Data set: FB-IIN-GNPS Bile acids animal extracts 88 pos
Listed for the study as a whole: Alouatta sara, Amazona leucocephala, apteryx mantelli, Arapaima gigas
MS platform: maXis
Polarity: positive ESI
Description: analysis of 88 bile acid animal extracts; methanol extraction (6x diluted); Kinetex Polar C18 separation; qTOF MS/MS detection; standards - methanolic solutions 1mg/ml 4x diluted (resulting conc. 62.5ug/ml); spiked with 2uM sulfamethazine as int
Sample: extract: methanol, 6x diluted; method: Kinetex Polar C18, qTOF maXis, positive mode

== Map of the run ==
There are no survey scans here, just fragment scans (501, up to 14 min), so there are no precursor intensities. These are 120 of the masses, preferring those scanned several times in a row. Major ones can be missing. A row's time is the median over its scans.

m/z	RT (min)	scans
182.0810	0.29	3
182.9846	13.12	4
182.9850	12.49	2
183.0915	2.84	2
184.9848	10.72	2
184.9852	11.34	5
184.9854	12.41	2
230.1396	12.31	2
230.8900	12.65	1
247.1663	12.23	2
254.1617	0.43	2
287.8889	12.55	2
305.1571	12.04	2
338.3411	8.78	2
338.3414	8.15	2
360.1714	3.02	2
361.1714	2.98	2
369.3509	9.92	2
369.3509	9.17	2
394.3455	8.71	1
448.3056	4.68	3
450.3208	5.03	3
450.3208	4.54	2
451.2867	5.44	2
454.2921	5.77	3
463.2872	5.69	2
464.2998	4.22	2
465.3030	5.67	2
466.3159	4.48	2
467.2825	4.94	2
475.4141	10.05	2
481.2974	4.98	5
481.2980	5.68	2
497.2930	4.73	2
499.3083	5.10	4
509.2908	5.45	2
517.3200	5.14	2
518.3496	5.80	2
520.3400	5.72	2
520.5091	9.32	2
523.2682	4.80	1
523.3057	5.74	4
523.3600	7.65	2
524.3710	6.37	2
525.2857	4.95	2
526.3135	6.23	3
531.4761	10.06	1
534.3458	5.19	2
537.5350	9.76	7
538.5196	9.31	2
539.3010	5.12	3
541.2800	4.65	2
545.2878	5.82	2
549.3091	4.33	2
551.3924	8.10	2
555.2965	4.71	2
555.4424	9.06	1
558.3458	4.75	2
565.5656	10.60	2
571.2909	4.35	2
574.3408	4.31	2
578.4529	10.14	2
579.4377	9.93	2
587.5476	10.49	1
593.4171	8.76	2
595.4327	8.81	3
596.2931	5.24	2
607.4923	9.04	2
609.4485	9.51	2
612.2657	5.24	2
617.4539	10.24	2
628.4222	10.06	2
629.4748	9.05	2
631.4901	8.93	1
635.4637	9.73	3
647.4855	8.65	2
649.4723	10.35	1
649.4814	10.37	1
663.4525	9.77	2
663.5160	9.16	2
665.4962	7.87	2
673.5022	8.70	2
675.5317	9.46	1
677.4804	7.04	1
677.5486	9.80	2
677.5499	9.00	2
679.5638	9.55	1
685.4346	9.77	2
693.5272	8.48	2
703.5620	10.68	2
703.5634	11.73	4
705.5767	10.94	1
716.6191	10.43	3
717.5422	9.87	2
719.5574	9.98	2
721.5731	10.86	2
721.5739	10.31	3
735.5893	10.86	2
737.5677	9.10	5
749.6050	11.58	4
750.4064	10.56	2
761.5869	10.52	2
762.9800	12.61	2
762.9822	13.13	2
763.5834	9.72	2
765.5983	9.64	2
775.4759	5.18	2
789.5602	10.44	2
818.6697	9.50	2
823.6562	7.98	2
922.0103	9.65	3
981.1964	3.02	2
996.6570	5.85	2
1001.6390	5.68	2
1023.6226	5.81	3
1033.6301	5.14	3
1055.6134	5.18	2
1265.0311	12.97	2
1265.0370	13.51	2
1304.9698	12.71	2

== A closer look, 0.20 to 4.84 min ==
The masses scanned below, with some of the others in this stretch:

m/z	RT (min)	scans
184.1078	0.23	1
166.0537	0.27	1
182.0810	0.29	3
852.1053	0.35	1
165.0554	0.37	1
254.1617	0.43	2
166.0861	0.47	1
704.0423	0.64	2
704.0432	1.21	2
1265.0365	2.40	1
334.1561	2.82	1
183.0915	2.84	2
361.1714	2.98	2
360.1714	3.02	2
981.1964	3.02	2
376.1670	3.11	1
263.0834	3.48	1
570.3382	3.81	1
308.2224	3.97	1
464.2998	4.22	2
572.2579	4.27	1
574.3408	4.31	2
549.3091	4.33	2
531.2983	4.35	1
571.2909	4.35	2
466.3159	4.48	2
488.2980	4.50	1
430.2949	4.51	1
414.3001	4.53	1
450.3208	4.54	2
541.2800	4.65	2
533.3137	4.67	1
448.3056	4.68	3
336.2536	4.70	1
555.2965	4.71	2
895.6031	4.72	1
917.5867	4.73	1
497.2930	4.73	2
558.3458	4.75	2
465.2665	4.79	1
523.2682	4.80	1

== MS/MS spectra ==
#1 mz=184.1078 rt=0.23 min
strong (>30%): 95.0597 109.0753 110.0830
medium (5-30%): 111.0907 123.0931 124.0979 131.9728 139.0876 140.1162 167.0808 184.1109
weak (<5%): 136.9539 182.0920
Tentative composition C8H14N3O2+. This spectrum alone may not be enough to confirm it. Estimated probability 0.84.
Annotated peaks: 167.0808: C8H11N2O2+ (loss of NH3); 111.0907: C6H11N2+ (loss of C2H3NO2); 109.0753: C6H9N2+ (loss of C2H5NO2); 95.0597: C5H7N2+ (loss of C3H7NO2)
Chance of each structure: 2-amino-3-(1,3-dimethylimidazol-1-ium-4-yl)propanoic acid, Cn1c[n+](C)cc1CC(N)C(=O)O as [M]+, p=8%; 2-amino-3-(2,3-dimethylimidazol-4-yl)propanoic acid, Cc1ncc(CC(N)C(=O)O)n1C as [M+H]+, p=5%; 2-amino-3-(3,5-dimethylimidazol-4-yl)propanoic acid, Cc1ncn(C)c1CC(N)C(=O)O as [M+H]+, p=5%; something else, p=82%

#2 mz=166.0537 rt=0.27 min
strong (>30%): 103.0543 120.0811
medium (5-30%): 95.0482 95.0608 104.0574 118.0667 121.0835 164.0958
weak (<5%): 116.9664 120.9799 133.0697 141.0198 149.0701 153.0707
Small ions: 103.0543 C8H7+.

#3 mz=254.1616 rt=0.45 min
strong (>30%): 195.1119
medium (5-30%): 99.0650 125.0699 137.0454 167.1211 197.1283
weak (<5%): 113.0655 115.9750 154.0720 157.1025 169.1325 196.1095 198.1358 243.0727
[M+H]+ of C11H19N5O2; a weak lead is Verpacamide A, NC(N)=NCCCC1NC(=O)C2CCCN2C1=O or something close to it. Estimated probability 0.55.
Annotated peaks: 197.1283: C10H17N2O2+ (loss of CH3N3); 195.1119: C10H15N2O2+ (loss of CH5N3); 137.0454: C5H5N4O+

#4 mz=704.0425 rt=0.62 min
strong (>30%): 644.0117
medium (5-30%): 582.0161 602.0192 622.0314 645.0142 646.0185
C19H22ClF3N3O20+ fits the precursor's mass; [M+H]+ of C19H21ClF3N3O20. Structure not assigned.
Annotated peaks: 644.0117: C18H18ClF3NO19+ (loss of CH4N2O)

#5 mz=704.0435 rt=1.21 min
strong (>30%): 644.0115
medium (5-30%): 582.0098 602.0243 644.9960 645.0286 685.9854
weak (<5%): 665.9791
Level 4: C19H21ClF3N3O20 | [M+H]+.
Annotated peaks: 644.9960: C18H17ClF3O20+ (loss of CH5N3); 644.0115: C18H18ClF3NO19+ (loss of CH4N2O); 602.0243: C19H15F3NO18+

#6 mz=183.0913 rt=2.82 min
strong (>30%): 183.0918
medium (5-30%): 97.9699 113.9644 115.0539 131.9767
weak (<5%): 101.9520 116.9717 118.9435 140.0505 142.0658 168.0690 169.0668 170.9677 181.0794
Composition C12H11N2+; not identified further.

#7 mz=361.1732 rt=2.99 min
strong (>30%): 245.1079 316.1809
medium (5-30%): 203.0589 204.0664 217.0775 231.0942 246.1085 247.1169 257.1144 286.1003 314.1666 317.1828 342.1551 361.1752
[M+H]+ of C19H22FN3O3; a weak lead is Enrofloxacin, CCN1CCN(c2cc3c(cc2F)c(=O)c(C(=O)O)cn3C2CC2)CC1 or something close to it. The selected precursor is its M+1 isotope peak. Estimated probability 0.52.

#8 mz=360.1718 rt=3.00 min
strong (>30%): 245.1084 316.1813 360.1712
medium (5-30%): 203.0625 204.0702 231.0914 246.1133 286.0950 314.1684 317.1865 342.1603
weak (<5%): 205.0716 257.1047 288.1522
Composition C19H23FN3O3+; not identified further. Estimated probability 0.98.
Annotated peaks: 360.1712: C19H23FN3O3+ (precursor); 342.1603: C19H21FN3O2+ (loss of H2O); 316.1813: C18H23FN3O+ (loss of CO2); 245.1084: C14H14FN2O+; 231.0914: C16H11N2+; 204.0702: C11H9FN2O+•

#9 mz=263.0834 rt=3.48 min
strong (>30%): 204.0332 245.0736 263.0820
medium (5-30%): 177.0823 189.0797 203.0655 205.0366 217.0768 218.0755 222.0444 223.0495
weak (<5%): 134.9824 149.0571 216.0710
Mass differences fit H2O to 245.0736, C3H2O3 to 177.0823. Formula candidates: C14H16O3P+ 0.79; C15H16ClO2+ 0.14. The first would be C14H15O3P as [M+H]+.

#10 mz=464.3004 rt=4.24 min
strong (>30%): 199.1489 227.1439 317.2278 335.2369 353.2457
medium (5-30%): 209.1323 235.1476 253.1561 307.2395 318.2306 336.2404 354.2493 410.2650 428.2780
Ion C26H42NO6+, likely [M+H]+ of C26H41NO6; structure open. Estimated probability 0.93.
Annotated peaks: 428.2780: C26H38NO4+ (loss of 2 H2O); 410.2650: C23H38O6+•; 335.2369: C24H31O+; 235.1476: C18H19+; 227.1439: C16H19O+; 209.1323: C16H17+; 199.1489: C15H19+
Chance of each structure for C26H41NO6 [M+H]+: 7-oxo-glycodeoxycholate, CC(CCC(=O)NCC(=O)O)C1CCC2C3C(=O)CC4CC(O)CCC4(C)C3CC(O)C12C, p=49%; something else, p=51%

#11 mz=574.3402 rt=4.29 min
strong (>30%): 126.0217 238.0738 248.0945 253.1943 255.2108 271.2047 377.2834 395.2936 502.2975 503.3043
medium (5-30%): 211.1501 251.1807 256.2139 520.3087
[M+H]+ of C29H51NO8S; probably CC(CCC(O)C(C)C(=O)NCCS(=O)(=O)O)C1CCC2C3C(O)CC4CC(O)CCC4(C)C3CC(O)C12C or a near isomer. Estimated probability 0.87.
Annotated peaks: 520.3087: C29H46NO5S+ (loss of 3 H2O); 503.3043: C26H47O7S+ (loss of C3H5NO); 502.2975: C29H44NO4S+; 395.2936: C27H39O2+; 377.2834: C27H37O+; 271.2047: C19H27O+; 255.2108: C19H27+; 253.1943: C19H25+; 248.0945: C10H18NO4S+; 238.0738: C8H16NO5S+; 126.0217: C2H8NO3S+

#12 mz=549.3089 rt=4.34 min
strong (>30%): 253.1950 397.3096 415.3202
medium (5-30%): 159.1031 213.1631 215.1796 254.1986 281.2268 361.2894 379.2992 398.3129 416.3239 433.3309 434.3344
Composition C27H49O9S+; not identified further. This scan alone may not settle the call.

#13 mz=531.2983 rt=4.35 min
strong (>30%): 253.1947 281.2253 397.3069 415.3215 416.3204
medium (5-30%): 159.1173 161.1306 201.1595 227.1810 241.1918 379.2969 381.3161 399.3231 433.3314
Composition C27H47O8S+; not identified further. This scan alone may not settle the call.

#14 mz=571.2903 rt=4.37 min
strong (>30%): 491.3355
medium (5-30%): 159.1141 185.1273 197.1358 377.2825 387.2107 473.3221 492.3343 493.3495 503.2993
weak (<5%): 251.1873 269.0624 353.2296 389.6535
Ion C27H48NaO9S+, likely [M+Na]+ of C27H48O9S; structure open. Estimated probability 0.93. Likely class: Steroids and steroid derivatives.
Annotated peaks: 491.3355: C27H48NaO6+ (loss of SO3); 473.3221: C27H46NaO5+ (loss of H2O4S); 197.1358: C12H21S+

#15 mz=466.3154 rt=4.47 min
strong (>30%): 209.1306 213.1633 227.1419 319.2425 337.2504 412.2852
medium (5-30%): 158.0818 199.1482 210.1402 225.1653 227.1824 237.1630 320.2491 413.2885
[M+H]+ of C26H43NO6, probably glycocholic acid, CC(CCC(=O)NCC(=O)O)C1CCC2C3C(O)CC4CC(O)CCC4(C)C3CC(O)C12C. Estimated probability 0.87.
Annotated peaks: 412.2852: C26H38NO3+ (loss of 3 H2O); 320.2491: C24H32+•; 319.2425: C24H31+; 237.1630: C18H21+; 227.1419: C16H19O+; 213.1633: C16H21+; 210.1402: C16H18+•; 199.1482: C15H19+; 158.0818: C7H12NO3+
Chance of each structure for C26H43NO6 [M+H]+: glycocholic acid, CC(CCC(=O)NCC(=O)O)C1CCC2C3C(O)CC4CC(O)CCC4(C)C3CC(O)C12C, p=87%; something else, p=13%

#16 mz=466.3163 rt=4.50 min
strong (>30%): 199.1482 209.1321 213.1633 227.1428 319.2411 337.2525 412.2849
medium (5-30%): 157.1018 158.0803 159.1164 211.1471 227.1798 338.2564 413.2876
Putatively glycocholic acid (C26H43NO6, [M+H]+): CC(CCC(=O)NCC(=O)O)C1CCC2C3C(O)CC4CC(O)CCC4(C)C3CC(O)C12C.
Annotated peaks: 412.2849: C26H38NO3+ (loss of 3 H2O); 337.2525: C24H33O+; 319.2411: C24H31+; 227.1798: C17H23+; 227.1428: C16H19O+; 213.1633: C16H21+; 211.1471: C16H19+; 209.1321: C16H17+; 199.1482: C15H19+; 159.1164: C12H15+; 158.0803: C7H12NO3+; 157.1018: C12H13+

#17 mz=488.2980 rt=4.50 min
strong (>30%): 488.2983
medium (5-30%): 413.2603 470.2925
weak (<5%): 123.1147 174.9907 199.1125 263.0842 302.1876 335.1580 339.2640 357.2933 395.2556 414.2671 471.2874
Comes out with scan 15, and together they fit one molecule, C26H43NO6, as [M+H]+ there and [M+Na]+ here. The ion is then C26H43NNaO6+.

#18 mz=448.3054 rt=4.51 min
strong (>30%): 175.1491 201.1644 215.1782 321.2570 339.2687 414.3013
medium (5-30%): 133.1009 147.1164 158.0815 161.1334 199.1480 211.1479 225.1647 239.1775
[M+H-H2O]+ of C26H43NO6; a weak lead is glycocholic acid, CC(CCC(=O)NCC(=O)O)C1CCC2C3C(O)CC4CC(O)CCC4(C)C3CC(O)C12C or something close to it. Estimated probability 0.66.
Annotated peaks: 339.2687: C24H35O+; 321.2570: C24H33+; 211.1479: C16H19+; 201.1644: C15H21+; 199.1480: C15H19+; 175.1491: C13H19+; 161.1334: C12H17+; 158.0815: C7H12NO3+; 147.1164: C11H15+; 133.1009: C10H13+

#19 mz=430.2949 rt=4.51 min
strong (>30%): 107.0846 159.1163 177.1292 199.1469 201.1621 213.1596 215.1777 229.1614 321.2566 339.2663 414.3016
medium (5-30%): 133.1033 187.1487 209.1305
Elutes with scan 15, and the two masses fit one molecule, C26H43NO6, as [M+H]+ there and [M+H-2H2O]+ here. The ion is then C26H40NO4+.

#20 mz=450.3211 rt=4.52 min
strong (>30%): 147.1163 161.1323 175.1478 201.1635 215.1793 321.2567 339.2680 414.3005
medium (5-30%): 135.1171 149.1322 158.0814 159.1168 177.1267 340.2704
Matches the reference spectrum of Glycoursodeoxycholic acid. Formula C26H43NO5, ion [M+H]+, structure CC(CCC(=O)NCC(=O)O)C1CCC2C3C(O)CC4CC(O)CCC4(C)C3CCC12C. Ambiguous: glycodeoxycholic acid (CC(CCC(=O)NCC(=O)O)C1CCC2C3CCC4CC(O)CCC4(C)C3CC(O)C12C) fits too.
Annotated peaks: 414.3005: C26H40NO3+ (loss of 2 H2O); 339.2680: C24H35O+; 321.2567: C24H33+; 215.1793: C16H23+; 201.1635: C15H21+; 177.1267: C12H17O+; 175.1478: C13H19+; 161.1323: C12H17+; 159.1168: C12H15+; 158.0814: C7H12NO3+; 149.1322: C11H17+; 147.1163: C11H15+; 135.1171: C10H15+

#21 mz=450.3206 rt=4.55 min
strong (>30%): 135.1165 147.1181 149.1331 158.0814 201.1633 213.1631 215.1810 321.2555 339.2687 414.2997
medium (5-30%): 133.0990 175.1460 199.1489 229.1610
Composition C26H44NO5+; not identified further.

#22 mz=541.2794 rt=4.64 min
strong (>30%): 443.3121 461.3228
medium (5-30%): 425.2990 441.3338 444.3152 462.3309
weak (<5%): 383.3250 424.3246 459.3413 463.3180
[M+Na]+ of C26H46O8S; probably CC(CCC(CCO)OS(=O)(=O)O)C1CCC2C3C(O)CC4CC(O)CCC4(C)C3CC(O)C12C or a near isomer. Estimated probability 0.75.
Annotated peaks: 461.3228: C26H46NaO5+ (loss of SO3); 443.3121: C26H44NaO4+ (loss of H2O4S)

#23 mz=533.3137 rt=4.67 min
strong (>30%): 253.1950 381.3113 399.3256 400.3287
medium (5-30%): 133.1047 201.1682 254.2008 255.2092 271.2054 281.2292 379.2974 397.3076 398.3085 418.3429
Composition C27H49O8S+; not identified further.

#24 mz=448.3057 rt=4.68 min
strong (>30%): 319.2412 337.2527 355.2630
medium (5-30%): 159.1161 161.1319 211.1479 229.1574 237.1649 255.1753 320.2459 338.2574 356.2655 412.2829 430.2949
Composition C26H42NO5+; not identified further. Estimated probability 1.00.
Annotated peaks: 430.2949: C26H40NO4+ (loss of H2O); 412.2829: C26H38NO3+ (loss of 2 H2O); 355.2630: C24H35O2+ (loss of C2H7NO3); 337.2527: C24H33O+; 319.2412: C24H31+; 255.1753: C18H23O+; 211.1479: C16H19+; 161.1319: C12H17+; 159.1161: C12H15+

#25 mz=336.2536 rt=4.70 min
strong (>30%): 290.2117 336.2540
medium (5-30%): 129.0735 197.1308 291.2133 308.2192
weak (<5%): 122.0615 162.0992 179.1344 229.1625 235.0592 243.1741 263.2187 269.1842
Tentative composition C20H34NO3+. Estimated probability 0.57.
Annotated peaks: 336.2540: C20H34NO3+ (precursor); 290.2117: C18H28NO2+ (loss of C2H6O); 243.1741: C17H23O+

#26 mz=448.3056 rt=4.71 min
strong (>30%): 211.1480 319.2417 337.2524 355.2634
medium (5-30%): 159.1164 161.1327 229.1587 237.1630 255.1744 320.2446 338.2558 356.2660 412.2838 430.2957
Composition C26H42NO5+; not identified further. Estimated probability 1.00.
Annotated peaks: 430.2957: C26H40NO4+ (loss of H2O); 412.2838: C26H38NO3+ (loss of 2 H2O); 355.2634: C24H35O2+ (loss of C2H7NO3); 337.2524: C24H33O+; 319.2417: C24H31+; 255.1744: C18H23O+; 237.1630: C18H21+; 229.1587: C16H21O+; 211.1480: C16H19+; 161.1327: C12H17+; 159.1164: C12H15+

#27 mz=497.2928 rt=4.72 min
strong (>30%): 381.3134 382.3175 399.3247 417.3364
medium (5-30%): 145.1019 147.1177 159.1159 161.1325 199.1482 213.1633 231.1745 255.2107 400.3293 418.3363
Composition C27H45O6S+; not identified further. Estimated probability 1.00.
Annotated peaks: 417.3364: C27H45O3+ (loss of SO3); 399.3247: C27H43O2+ (loss of H2O4S); 255.2107: C19H27+; 231.1745: C16H23O+; 213.1633: C16H21+; 199.1482: C15H19+; 161.1325: C12H17+; 159.1159: C12H15+; 147.1177: C11H15+; 145.1019: C11H13+

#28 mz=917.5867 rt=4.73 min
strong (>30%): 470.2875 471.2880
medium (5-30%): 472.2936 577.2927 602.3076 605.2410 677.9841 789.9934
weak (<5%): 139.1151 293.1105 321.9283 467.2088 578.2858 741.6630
Tentative composition C52H82N2NaO10+. Estimated probability 0.72.
Annotated peaks: 602.3076: C34H45NNaO7+; 577.2927: C33H41N2O7+; 470.2875: C26H41NNaO5+; 293.1105: C12H18N2NaO5+

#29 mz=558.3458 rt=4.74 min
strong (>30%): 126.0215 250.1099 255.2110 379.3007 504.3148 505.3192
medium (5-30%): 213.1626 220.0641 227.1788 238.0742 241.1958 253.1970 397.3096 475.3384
Ion C29H52NO7S+, likely [M+H]+ of C29H51NO7S; structure open. Estimated probability 0.86.
Annotated peaks: 504.3148: C29H46NO4S+ (loss of 3 H2O); 397.3096: C27H41O2+; 379.3007: C27H39O+; 255.2110: C19H27+; 250.1099: C10H20NO4S+; 241.1958: C18H25+; 238.0742: C8H16NO5S+; 227.1788: C17H23+; 220.0641: C8H14NO4S+; 126.0215: C2H8NO3S+
Chance of each structure for C29H51NO7S [M+H]+: CC(CCC(O)C(C)C1CCC2C3CCC4CC(O)CCC4(C)C3CC(O)C12C)C(=O)NCCS(=O)(=O)O (in silico), p=6%; CC(CCC(O)C(C)C1CCC2C3C(O)CC4CC(O)CCC4(C)C3CCC12C)C(=O)NCCS(=O)(=O)O (in silico), p=4%; CC(CCCC(C)C1CCC2C3C(O)CC4CC(O)CCC4(C)C3CC(O)C12C)C(=O)NCCS(=O)(=O)O, p=3%; something else, p=87%

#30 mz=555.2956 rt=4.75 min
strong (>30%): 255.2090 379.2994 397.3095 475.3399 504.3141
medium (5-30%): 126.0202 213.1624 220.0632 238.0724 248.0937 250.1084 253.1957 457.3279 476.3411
Composition C27H48NaO8S+; not identified further. This scan alone may not settle the call.

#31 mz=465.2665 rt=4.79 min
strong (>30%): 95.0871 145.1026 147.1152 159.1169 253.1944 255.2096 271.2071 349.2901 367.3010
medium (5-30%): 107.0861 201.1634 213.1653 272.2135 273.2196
Composition C26H41O5S+; not identified further.

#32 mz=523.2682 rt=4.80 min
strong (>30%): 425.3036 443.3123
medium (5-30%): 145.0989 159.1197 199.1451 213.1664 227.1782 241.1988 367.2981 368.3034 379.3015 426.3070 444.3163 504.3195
Tentative composition C26H44NaO7S+. Estimated probability 0.65.
Annotated peaks: 443.3123: C26H44NaO4+ (loss of SO3); 425.3036: C26H42NaO3+ (loss of H2O4S); 367.2981: C24H40NaO+; 241.1988: C15H29S+; 213.1664: C13H25S+; 159.1197: C9H19S+
Chance of each structure for C26H44O7S [M+Na]+: C=CC(CCC(C)C1CCC2C3C(O)CC4CC(O)CCC4(C)C3CC(O)C12C)OS(=O)(=O)O (in silico), p=14%; something else, p=86%

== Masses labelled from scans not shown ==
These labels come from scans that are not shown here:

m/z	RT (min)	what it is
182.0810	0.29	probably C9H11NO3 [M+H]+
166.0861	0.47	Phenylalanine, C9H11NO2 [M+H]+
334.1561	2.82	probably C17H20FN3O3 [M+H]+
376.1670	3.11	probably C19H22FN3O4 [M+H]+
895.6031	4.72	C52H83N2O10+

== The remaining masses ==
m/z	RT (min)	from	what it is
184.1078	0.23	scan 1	tentatively C8H14N3O2+
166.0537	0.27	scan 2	unknown
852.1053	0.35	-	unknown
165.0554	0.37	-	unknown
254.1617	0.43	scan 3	tentatively Verpacamide A or an isomer, C11H19N5O2 [M+H]+
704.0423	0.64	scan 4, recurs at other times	probably C19H21ClF3N3O20 [M+H]+ (perhaps background, or a peak's tail)
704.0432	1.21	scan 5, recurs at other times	probably C19H21ClF3N3O20 [M+H]+ (perhaps background, or a peak's tail)
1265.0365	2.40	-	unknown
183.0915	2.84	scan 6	probably C12H11N2+
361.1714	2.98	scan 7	perhaps an isotope peak of C19H23FN3O3+
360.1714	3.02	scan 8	C19H23FN3O3+
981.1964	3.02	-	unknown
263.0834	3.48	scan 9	unknown
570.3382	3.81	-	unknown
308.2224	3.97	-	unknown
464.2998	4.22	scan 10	probably C26H41NO6 [M+H]+
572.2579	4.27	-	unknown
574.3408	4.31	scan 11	likely CC(CCC(O)C(C)C(=O)NCCS(=O)(=O)O)C1CCC2C3C(O)CC4CC(O)CCC4(C)C3CC(O)C12C or an isomer, C29H51NO8S [M+H]+
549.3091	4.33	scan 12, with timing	probably [M+H]+ of the molecule that gives 571.2909 (C27H48O9S)
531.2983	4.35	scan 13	probably C27H47O8S+
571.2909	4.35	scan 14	probably C27H48O9S [M+Na]+
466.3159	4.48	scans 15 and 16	likely glycocholic acid, C26H43NO6 [M+H]+
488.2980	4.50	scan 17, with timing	probably [M+Na]+ of the molecule that gives 466.3159 (likely glycocholic acid)
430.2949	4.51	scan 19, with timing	probably [M+H-2H2O]+ of the molecule that gives 466.3159 (likely glycocholic acid)
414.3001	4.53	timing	probably [M+H-2H2O]+ of the molecule that gives 450.3208 (putatively Glycoursodeoxycholic acid or an isomer)
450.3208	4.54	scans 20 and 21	putatively Glycoursodeoxycholic acid or an isomer, C26H43NO5 [M+H]+
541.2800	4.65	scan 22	likely CC(CCC(CCO)OS(=O)(=O)O)C1CCC2C3C(O)CC4CC(O)CCC4(C)C3CC(O)C12C or an isomer, C26H46O8S [M+Na]+
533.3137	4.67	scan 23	probably C27H49O8S+
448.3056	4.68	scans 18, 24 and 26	tentatively glycocholic acid or an isomer, C26H43NO6 [M+H-H2O]+
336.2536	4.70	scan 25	tentatively C20H34NO3+
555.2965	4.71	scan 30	probably C27H48NaO8S+
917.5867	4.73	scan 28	tentatively C52H82N2NaO10+
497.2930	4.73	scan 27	C27H45O6S+
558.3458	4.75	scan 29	probably C29H51NO7S [M+H]+
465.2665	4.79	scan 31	probably C26H41O5S+
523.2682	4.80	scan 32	tentatively C26H44NaO7S+

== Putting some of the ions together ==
- At 4.35 min, 2 masses probably come from one molecule, C27H48O9S: 571.2909 [M+Na]+ and 549.3091 [M+H]+.
- At 4.48 min, 3 masses probably come from one molecule, likely glycocholic acid (C26H43NO6): 466.3159 [M+H]+, 488.2980 [M+Na]+ and 430.2949 [M+H-2H2O]+.
- At 4.54 min, 2 masses probably come from one molecule, putatively Glycoursodeoxycholic acid or an isomer (C26H43NO5): 450.3208 [M+H]+ and 414.3001 [M+H-2H2O]+.